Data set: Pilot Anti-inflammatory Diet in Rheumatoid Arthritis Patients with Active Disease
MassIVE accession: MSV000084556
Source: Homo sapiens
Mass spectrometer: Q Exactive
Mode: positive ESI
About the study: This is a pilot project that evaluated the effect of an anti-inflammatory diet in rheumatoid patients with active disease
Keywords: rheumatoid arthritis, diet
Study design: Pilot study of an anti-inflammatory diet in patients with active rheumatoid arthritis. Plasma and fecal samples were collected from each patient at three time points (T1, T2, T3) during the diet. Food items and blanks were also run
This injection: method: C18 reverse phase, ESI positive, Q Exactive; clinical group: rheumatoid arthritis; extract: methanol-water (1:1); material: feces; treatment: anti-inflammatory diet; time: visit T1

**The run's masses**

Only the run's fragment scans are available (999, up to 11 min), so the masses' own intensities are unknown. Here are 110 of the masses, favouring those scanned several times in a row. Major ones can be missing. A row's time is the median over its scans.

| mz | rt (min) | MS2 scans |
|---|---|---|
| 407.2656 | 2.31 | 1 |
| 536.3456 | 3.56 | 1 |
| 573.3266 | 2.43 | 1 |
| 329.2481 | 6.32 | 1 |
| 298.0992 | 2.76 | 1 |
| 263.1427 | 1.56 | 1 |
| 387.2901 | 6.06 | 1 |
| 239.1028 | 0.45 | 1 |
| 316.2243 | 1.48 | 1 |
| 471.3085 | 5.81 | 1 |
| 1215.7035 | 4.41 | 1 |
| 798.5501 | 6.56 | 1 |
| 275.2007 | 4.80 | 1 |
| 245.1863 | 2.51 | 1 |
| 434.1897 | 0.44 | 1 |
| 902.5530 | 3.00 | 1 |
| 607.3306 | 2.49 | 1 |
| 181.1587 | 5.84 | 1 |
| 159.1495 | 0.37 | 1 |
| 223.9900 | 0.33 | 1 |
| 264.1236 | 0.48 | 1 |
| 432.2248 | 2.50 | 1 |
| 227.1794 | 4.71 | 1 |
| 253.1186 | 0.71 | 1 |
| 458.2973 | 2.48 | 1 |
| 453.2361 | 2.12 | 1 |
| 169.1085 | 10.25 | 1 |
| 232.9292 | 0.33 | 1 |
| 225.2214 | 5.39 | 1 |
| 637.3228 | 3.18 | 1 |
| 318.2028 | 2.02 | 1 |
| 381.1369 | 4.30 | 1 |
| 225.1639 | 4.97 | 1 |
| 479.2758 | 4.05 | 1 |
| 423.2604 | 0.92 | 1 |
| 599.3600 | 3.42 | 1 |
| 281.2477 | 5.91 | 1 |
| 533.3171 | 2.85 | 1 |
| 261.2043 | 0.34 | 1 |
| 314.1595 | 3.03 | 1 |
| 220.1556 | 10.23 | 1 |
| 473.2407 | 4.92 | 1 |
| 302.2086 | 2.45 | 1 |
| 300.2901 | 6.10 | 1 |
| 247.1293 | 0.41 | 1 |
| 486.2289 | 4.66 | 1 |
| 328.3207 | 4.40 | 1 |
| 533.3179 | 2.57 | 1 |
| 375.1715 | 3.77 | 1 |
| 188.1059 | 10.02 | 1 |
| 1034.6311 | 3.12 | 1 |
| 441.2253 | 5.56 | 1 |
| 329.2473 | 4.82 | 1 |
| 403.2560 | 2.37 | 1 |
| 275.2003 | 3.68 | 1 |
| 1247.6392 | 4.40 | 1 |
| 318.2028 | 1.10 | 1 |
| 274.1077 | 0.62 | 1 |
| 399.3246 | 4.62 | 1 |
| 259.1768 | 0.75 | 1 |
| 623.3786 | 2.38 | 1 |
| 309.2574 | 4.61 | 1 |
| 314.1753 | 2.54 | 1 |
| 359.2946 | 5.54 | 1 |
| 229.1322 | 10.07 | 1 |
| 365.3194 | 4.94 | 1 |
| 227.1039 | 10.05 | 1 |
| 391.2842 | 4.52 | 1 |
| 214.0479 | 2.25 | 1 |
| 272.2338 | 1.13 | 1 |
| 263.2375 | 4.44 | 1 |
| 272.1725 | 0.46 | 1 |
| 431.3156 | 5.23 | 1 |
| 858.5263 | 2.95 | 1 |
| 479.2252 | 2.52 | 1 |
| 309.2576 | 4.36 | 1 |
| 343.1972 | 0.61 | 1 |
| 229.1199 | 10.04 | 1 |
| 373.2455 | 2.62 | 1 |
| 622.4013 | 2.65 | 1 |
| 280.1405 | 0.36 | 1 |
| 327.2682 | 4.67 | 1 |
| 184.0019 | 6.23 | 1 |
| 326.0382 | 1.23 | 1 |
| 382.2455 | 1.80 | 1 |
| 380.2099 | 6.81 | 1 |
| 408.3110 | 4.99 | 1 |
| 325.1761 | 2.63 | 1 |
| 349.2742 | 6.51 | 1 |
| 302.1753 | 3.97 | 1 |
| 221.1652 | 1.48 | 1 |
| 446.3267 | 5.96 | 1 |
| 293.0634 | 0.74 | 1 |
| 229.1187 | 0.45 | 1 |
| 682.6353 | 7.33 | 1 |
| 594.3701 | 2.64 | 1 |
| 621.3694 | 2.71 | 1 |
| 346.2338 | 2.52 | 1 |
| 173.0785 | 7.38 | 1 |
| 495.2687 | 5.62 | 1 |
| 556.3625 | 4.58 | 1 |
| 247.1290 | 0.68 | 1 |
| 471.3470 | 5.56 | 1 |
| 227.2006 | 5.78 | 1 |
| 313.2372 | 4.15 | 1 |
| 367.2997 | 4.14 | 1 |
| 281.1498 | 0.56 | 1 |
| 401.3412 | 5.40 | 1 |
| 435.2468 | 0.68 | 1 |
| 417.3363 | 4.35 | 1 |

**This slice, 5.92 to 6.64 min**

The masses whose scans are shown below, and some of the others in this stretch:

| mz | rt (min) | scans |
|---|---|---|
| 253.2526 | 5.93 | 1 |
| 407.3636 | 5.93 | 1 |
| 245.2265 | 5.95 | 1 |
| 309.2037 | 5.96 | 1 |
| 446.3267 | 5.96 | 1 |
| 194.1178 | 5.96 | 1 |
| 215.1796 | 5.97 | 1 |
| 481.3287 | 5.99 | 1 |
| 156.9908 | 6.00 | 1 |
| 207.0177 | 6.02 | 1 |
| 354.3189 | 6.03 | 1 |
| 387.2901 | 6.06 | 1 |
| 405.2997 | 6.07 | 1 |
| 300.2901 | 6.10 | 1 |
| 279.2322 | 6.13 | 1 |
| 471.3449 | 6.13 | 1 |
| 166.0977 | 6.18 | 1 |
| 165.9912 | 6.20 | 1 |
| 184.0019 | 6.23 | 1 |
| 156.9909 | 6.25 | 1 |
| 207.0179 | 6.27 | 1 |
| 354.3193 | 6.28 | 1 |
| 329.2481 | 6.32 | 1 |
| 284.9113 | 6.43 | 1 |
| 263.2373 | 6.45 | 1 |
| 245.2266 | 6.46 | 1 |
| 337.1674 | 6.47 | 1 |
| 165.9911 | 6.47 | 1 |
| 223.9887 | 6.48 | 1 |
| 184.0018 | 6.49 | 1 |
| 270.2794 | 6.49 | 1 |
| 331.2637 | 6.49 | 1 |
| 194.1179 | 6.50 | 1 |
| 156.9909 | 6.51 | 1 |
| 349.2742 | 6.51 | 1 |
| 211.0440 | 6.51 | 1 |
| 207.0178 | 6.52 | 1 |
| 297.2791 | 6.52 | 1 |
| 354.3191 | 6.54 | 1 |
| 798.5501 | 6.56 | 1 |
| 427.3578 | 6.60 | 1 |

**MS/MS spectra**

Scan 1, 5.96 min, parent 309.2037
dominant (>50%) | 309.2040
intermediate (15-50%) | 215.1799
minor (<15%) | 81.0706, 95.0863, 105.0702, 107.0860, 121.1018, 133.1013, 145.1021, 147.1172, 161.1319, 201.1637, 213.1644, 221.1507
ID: Tentatively 2,2,4-Trimethyl-1,3-pentadienol diisobutyrate, CC(C)C(=O)OCC(C)(C)C(OC(=O)C(C)C)C(C)C (C16H30O4, [M+Na]+). This ion alone may not settle the call. (p = 0.66).
Annotated peaks:
m/z 309.2040 precursor
m/z 215.1799 C16H23+
m/z 213.1644 C16H21+
m/z 201.1637 C15H21+
m/z 147.1172 C11H15+
m/z 145.1021 C11H13+
m/z 133.1013 C10H13+
m/z 121.1018 C9H13+
m/z 107.0860 C8H11+
m/z 105.0702 C8H9+
m/z 95.0863 C7H11+
m/z 81.0706 C6H9+

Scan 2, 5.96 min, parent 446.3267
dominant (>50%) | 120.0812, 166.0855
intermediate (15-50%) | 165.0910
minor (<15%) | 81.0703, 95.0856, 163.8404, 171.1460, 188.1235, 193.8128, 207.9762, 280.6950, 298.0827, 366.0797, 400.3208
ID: Neutral losses: CH2O2 to 400.3208. Small ions: 120.0812 C8H10N+.

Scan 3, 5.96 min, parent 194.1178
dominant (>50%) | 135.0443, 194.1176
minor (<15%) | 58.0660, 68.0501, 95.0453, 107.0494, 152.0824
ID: Tentatively (4-carboxyphenyl)methyl-trimethylazanium, C[N+](C)(C)Cc1ccc(C(=O)O)cc1 (C11H16NO2, [M]+). (p = 0.58).
Structure candidates for C11H16NO2 [M]+, most likely first:
(4-carboxyphenyl)methyl-trimethylazanium, C[N+](C)(C)Cc1ccc(C(=O)O)cc1: 0.58
(3-carboxyphenyl)methyl-trimethylazanium, C[N+](C)(C)Cc1cccc(C(=O)O)c1: 0.06
other: 0.36
Annotated peaks:
m/z 194.1176 precursor
m/z 135.0443 C8H7O2+ (loss of C3H9N)
m/z 107.0494 C7H7O+ (loss of C4H9NO)
m/z 58.0660 C3H8N+

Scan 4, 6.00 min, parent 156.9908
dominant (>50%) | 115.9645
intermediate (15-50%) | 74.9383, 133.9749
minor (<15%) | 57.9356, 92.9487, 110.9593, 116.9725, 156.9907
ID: Likely inorganic or metal-containing ion. (p = 0.80)

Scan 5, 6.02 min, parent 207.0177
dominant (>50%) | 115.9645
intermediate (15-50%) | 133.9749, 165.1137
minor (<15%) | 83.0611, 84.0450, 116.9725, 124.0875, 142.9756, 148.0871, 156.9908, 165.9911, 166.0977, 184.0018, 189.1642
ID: Small ions: 83.0611 C4H7N2+.

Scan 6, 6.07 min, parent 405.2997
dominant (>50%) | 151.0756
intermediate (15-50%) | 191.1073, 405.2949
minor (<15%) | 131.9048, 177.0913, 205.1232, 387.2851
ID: Likely 11'-Carboxy-gamma-chromanol, Cc1c(O)cc2c(c1C)OC(C)(CCCC(C)CCCC(C)CCC(=O)O)CC2 or a close isomer (C25H40O4, [M+H]+). (p = 0.71). Likely class: Prenol lipids.
Annotated peaks:
m/z 205.1232 C13H17O2+
m/z 191.1073 C12H15O2+
m/z 177.0913 C11H13O2+
m/z 151.0756 C9H11O2+

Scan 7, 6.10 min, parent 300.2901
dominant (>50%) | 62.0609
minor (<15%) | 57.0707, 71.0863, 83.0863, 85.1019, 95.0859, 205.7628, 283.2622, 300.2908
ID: Likely Palmitoylethanolamide, CCCCCCCCCCCCCCCC(=O)NCCO or a close isomer (C18H37NO2, [M+H]+). (p = 0.88). Likely class: Organonitrogen compounds.
Annotated peaks:
m/z 300.2908 precursor
m/z 71.0863 C5H11+
m/z 62.0609 C2H8NO+
m/z 57.0707 C4H9+

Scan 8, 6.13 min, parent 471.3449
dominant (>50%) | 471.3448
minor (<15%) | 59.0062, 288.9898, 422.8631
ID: Best ion formula, uncertain: C28H48NaO4+.

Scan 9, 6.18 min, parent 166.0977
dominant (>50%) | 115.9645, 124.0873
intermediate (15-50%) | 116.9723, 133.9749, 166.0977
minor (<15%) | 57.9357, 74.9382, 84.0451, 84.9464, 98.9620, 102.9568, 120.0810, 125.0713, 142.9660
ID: The ion is C8H12N3O+. This scan alone may not settle the call. Much of the strong signal is not assigned to this ion.

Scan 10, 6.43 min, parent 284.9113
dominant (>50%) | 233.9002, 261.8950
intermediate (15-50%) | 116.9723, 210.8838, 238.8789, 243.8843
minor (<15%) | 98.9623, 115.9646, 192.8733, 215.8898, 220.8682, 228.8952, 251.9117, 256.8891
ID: Likely inorganic or metal-containing ion. (p = 0.80)

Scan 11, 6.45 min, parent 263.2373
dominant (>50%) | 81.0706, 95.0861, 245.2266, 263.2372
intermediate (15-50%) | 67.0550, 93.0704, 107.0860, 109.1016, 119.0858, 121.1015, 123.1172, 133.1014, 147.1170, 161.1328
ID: The ion is C18H31O+. (p = 1.00). Likely class: Fatty Acyls.
Annotated peaks:
m/z 263.2372 precursor
m/z 245.2266 C18H29+ (loss of H2O)
m/z 161.1328 C12H17+
m/z 147.1170 C11H15+
m/z 133.1014 C10H13+
m/z 123.1172 C9H15+
m/z 121.1015 C9H13+
m/z 119.0858 C9H11+
m/z 109.1016 C8H13+
m/z 107.0860 C8H11+
m/z 95.0861 C7H11+
m/z 93.0704 C7H9+
m/z 81.0706 C6H9+
m/z 67.0550 C5H7+

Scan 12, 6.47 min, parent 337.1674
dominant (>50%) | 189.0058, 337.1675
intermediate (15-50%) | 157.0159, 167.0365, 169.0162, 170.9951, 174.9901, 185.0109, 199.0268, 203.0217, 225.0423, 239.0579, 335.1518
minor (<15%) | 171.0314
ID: Likely metal adduct ion. (p = 0.88)

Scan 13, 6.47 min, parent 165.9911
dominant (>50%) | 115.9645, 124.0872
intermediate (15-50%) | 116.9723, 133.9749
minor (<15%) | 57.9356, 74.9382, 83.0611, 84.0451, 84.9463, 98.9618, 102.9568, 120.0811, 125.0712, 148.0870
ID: No annotation.

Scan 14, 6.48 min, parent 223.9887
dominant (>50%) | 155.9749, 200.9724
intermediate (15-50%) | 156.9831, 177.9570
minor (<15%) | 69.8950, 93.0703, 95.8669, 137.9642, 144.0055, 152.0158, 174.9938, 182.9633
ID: Likely inorganic or metal-containing ion. (p = 0.80)

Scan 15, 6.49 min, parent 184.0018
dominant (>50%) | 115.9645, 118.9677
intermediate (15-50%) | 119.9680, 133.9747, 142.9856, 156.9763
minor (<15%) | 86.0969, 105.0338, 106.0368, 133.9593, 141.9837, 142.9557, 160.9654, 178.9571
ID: Likely inorganic or metal-containing ion. (p = 0.80)

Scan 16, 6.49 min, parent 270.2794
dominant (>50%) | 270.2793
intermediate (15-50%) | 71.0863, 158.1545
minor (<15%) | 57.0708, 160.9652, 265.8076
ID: C17H36NO+; most likely C17H35NO as [M+H]+. No structure assigned. (p = 0.81).
Structure candidates for C17H35NO [M+H]+, most likely first:
7-methyl-N-octyloctanamide, CCCCCCCCNC(=O)CCCCCC(C)C: 0.23
Capsi-amide, CC(=O)NCCCCCCCCCCCCC(C)C: 0.10
N-octylnonanamide, CCCCCCCCNC(=O)CCCCCCCC: 0.07
other: 0.60
Annotated peaks:
m/z 270.2793 precursor
m/z 158.1545 C9H20NO+
m/z 71.0863 C5H11+
m/z 57.0708 C4H9+

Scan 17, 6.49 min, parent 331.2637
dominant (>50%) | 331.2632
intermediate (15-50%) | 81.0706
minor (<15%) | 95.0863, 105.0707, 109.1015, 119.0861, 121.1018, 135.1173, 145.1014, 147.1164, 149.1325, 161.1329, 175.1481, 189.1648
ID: Tentatively the lipid FA 22:4;O (C22H36O3, [M+H-H2O]+). (p = 0.81).
Annotated peaks:
m/z 331.2632 precursor
m/z 189.1648 C14H21+
m/z 175.1481 C13H19+
m/z 161.1329 C12H17+
m/z 149.1325 C11H17+
m/z 147.1164 C11H15+
m/z 145.1014 C11H13+
m/z 135.1173 C10H15+
m/z 121.1018 C9H13+
m/z 119.0861 C9H11+
m/z 109.1015 C8H13+
m/z 105.0707 C8H9+
m/z 95.0863 C7H11+
m/z 81.0706 C6H9+

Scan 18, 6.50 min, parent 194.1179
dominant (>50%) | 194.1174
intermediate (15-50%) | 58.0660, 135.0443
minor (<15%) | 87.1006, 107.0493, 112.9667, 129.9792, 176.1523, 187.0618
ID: Tentatively (4-carboxyphenyl)methyl-trimethylazanium, C[N+](C)(C)Cc1ccc(C(=O)O)cc1 (C11H16NO2, [M]+). (p = 0.58).
Structure candidates for C11H16NO2 [M]+, most likely first:
(4-carboxyphenyl)methyl-trimethylazanium, C[N+](C)(C)Cc1ccc(C(=O)O)cc1: 0.58
(3-carboxyphenyl)methyl-trimethylazanium, C[N+](C)(C)Cc1cccc(C(=O)O)c1: 0.06
other: 0.36
Annotated peaks:
m/z 194.1174 precursor
m/z 135.0443 C8H7O2+ (loss of C3H9N)
m/z 107.0493 C7H7O+ (loss of C4H9NO)
m/z 58.0660 C3H8N+

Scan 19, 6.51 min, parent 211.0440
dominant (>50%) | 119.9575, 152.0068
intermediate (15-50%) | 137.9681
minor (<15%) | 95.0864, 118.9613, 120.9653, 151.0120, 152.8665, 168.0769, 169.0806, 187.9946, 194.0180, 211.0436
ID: Ranked ion formulas (unconfirmed): C6H16BrN2O+ 0.19.

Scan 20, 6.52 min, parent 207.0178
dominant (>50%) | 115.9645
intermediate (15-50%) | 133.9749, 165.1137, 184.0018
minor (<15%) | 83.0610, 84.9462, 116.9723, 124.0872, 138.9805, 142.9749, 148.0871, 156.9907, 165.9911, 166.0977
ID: No annotation.

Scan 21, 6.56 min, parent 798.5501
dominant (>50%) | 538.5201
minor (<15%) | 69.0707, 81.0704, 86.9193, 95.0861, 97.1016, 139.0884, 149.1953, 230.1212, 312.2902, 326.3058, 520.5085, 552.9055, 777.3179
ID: Tentatively the lipid PI-Cer 34:0;O3 (C40H80NO12P, [M+H]+). (p = 0.69).
Annotated peaks:
m/z 538.5201 C34H68NO3+
m/z 520.5085 C34H66NO2+
m/z 326.3058 C20H40NO2+
m/z 312.2902 C19H38NO2+
m/z 97.1016 C7H13+
m/z 95.0861 C7H11+
m/z 81.0704 C6H9+
m/z 69.0707 C5H9+

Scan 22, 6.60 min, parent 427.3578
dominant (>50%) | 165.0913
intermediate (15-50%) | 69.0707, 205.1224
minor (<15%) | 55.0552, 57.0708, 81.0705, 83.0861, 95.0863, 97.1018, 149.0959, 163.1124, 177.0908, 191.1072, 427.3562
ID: C29H47O2+; most likely C29H46O2 as [M+H]+. No structure assigned. (p = 0.85). Likely class: Prenol lipids.
Structure candidates for C29H46O2 [M+H]+, most likely first:
CC(C)=CCCC(C)=CCCC(C)CCCC1(C)CCc2c(C)c(O)c(C)c(C)c2O1: 0.49
other: 0.51
Annotated peaks:
m/z 427.3562 precursor
m/z 205.1224 C13H17O2+
m/z 191.1072 C12H15O2+
m/z 177.0908 C11H13O2+
m/z 165.0913 C10H13O2+
m/z 163.1124 C11H15O+
m/z 149.0959 C10H13O+
m/z 97.1018 C7H13+
m/z 95.0863 C7H11+
m/z 83.0861 C6H11+
m/z 81.0705 C6H9+
m/z 69.0707 C5H9+
m/z 57.0708 C4H9+
m/z 55.0552 C4H7+

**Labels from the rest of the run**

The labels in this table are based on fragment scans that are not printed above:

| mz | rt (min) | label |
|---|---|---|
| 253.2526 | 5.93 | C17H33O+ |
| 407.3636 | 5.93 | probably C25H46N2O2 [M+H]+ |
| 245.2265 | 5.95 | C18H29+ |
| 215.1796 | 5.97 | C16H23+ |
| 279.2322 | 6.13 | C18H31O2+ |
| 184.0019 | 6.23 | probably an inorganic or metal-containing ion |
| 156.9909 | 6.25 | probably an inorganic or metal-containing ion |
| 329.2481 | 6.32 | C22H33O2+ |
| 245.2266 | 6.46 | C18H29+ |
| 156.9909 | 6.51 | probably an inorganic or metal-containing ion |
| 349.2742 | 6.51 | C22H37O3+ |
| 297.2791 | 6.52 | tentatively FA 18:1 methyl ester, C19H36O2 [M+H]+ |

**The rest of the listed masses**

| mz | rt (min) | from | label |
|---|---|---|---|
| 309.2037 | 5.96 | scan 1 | tentatively 2,2,4-Trimethyl-1,3-pentadienol diisobutyrate, C16H30O4 [M+Na]+, usually a lab contaminant |
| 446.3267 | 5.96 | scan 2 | unlabelled |
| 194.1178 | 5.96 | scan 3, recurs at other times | tentatively (4-carboxyphenyl)methyl-trimethylazanium, C11H16NO2 [M]+, usually a lab contaminant (perhaps background, or a peak's tail) |
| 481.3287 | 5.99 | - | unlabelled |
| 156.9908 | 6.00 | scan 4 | probably an inorganic or metal-containing ion |
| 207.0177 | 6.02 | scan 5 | unlabelled |
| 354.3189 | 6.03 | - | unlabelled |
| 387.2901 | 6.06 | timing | probably [M+H-H2O]+ of the molecule that gives 405.2997 (likely 11'-Carboxy-gamma-chromanol or an isomer) |
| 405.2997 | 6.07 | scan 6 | likely 11'-Carboxy-gamma-chromanol or an isomer, C25H40O4 [M+H]+ |
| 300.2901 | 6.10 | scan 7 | likely Palmitoylethanolamide or an isomer, C18H37NO2 [M+H]+ |
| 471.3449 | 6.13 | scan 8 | tentatively C28H48NaO4+ |
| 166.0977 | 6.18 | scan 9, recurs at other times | probably C8H12N3O+ (the spectrum may be mixed) (perhaps background, or a peak's tail) |
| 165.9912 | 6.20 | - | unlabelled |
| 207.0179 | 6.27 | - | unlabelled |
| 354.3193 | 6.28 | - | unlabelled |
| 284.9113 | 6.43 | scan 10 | probably an inorganic or metal-containing ion |
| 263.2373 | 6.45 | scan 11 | C18H31O+ |
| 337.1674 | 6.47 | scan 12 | probably a metal adduct ion |
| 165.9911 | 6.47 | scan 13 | unlabelled |
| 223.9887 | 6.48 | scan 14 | probably an inorganic or metal-containing ion |
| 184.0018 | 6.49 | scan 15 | probably an inorganic or metal-containing ion |
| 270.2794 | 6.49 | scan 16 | probably C17H35NO [M+H]+ |
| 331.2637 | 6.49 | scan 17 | tentatively FA 22:4;O, C22H36O3 [M+H-H2O]+ |
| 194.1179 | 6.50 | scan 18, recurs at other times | tentatively (4-carboxyphenyl)methyl-trimethylazanium, C11H16NO2 [M]+, usually a lab contaminant (perhaps background, or a peak's tail) |
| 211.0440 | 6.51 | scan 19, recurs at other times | unlabelled (perhaps background, or a peak's tail) |
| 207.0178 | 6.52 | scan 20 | unlabelled |
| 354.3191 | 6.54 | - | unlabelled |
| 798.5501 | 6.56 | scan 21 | tentatively PI-Cer 34:0;O3, C40H80NO12P [M+H]+ |
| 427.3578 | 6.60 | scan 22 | probably C29H46O2 [M+H]+ |

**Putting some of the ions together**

- At 6.07 min, 2 masses probably come from one molecule, likely 11'-Carboxy-gamma-chromanol or an isomer (C25H40O4): 405.2997 [M+H]+ and 387.2901 [M+H-H2O]+.